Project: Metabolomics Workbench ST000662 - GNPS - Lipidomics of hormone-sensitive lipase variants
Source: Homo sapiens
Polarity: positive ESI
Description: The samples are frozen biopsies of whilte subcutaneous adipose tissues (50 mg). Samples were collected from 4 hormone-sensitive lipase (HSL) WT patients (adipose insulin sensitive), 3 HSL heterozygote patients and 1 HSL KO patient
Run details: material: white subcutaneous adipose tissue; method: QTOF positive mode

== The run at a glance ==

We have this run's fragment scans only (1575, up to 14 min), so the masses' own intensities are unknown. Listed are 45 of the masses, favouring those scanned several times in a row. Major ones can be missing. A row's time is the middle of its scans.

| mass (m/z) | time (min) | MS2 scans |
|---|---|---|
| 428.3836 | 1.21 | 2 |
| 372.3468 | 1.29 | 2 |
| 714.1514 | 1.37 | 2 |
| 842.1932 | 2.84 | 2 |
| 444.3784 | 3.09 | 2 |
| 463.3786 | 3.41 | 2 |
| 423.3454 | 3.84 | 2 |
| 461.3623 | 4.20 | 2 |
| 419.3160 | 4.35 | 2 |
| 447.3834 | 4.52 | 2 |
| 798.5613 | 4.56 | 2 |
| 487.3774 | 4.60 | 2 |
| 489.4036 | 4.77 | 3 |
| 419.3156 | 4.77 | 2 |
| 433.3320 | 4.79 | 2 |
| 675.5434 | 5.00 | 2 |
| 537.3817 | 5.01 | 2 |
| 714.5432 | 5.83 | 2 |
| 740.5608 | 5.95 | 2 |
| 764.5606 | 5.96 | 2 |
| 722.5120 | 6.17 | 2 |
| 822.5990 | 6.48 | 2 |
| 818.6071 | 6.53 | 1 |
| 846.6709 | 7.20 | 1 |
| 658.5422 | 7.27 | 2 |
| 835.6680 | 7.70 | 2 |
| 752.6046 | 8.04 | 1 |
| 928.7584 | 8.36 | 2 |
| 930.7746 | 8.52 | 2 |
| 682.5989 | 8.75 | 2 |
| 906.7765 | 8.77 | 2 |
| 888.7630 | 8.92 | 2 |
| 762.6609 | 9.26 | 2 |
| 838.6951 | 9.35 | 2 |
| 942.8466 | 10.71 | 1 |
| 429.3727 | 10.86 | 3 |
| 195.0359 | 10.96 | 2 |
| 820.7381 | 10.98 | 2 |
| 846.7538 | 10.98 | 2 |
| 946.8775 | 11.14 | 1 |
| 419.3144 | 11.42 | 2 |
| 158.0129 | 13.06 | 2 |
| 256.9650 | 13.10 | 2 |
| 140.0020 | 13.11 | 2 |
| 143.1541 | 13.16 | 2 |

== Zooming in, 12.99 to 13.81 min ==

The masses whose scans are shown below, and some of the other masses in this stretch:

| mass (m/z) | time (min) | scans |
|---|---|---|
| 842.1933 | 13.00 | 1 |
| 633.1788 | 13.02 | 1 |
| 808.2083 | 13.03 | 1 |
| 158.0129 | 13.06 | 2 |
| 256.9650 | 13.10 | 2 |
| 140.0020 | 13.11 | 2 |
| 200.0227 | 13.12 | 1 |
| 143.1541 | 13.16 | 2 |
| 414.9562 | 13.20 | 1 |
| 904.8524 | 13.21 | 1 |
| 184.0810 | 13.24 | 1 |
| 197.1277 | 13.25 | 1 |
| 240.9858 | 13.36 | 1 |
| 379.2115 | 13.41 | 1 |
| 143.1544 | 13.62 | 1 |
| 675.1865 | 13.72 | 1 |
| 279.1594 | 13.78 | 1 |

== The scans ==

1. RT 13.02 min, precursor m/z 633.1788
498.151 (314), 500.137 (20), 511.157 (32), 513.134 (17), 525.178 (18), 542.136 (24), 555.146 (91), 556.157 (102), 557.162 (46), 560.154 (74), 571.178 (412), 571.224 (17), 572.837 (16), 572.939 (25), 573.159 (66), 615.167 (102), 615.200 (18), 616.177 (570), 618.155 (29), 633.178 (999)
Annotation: Mass differences fit H2O to 615.167, C2H4O2 to 573.159.

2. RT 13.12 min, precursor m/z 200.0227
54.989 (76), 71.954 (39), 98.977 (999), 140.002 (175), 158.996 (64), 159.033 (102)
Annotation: Probably not a sample metabolite as such: calcium adduct ion, CaC6H10NO4+. Confidence 0.80.

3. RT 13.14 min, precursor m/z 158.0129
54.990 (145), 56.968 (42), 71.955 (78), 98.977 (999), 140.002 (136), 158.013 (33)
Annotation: Reads as inorganic or metal-containing ion. Confidence 0.80.

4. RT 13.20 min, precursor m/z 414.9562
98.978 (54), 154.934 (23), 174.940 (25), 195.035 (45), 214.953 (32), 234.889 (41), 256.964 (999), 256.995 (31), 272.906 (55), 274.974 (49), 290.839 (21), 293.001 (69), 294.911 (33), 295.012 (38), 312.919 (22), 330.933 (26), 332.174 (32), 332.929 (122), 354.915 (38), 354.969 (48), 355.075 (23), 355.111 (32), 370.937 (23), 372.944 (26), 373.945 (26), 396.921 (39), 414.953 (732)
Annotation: Reads as inorganic or metal-containing ion. Confidence 0.80.

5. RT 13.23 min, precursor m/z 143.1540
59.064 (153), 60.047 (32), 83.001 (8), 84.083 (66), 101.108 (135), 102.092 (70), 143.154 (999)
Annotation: Best ion formula, uncertain: C8H19N2+. The call may need more than this one scan.

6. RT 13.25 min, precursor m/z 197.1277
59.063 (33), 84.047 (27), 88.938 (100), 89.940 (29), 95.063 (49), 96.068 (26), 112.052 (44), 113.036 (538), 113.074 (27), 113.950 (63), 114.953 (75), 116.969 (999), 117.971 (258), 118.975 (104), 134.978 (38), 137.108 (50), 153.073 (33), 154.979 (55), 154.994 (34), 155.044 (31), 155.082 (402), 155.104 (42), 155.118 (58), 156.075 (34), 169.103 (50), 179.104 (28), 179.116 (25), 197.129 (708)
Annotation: Best ion formula, uncertain: C10H17N2O2+. This ion alone may not settle the call.

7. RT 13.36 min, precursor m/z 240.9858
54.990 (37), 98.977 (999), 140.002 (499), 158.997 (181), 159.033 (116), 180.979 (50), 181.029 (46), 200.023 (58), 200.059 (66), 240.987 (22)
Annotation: Reads as metal adduct ion. Confidence 0.51.

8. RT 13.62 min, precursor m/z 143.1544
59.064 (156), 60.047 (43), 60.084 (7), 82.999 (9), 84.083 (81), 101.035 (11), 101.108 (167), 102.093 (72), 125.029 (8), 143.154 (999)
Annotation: Best ion formula, uncertain: C8H19N2+. The call may need more than this one scan.

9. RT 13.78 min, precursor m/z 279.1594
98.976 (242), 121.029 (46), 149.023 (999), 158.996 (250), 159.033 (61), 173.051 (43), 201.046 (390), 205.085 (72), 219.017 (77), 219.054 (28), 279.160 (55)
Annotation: Probably not a sample metabolite as such: calcium adduct ion, CaC10H27N2O4+. Confidence 0.73.

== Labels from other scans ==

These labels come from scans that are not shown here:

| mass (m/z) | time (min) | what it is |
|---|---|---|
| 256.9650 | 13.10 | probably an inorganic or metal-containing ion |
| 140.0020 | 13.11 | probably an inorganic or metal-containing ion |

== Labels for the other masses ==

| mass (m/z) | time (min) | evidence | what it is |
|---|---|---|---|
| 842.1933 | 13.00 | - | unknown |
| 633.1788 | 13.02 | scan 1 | unknown |
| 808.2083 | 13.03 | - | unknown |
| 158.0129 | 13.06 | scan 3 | probably an inorganic or metal-containing ion |
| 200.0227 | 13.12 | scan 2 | probably a calcium adduct ion |
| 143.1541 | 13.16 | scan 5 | tentatively C8H19N2+ |
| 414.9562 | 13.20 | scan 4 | probably an inorganic or metal-containing ion |
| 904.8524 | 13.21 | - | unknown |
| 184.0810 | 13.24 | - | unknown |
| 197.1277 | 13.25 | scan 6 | tentatively C10H17N2O2+ |
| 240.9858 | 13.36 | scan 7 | probably a metal adduct ion |
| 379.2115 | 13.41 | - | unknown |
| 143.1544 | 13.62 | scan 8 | tentatively C8H19N2+ |
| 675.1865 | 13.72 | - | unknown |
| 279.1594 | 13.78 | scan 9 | probably a calcium adduct ion |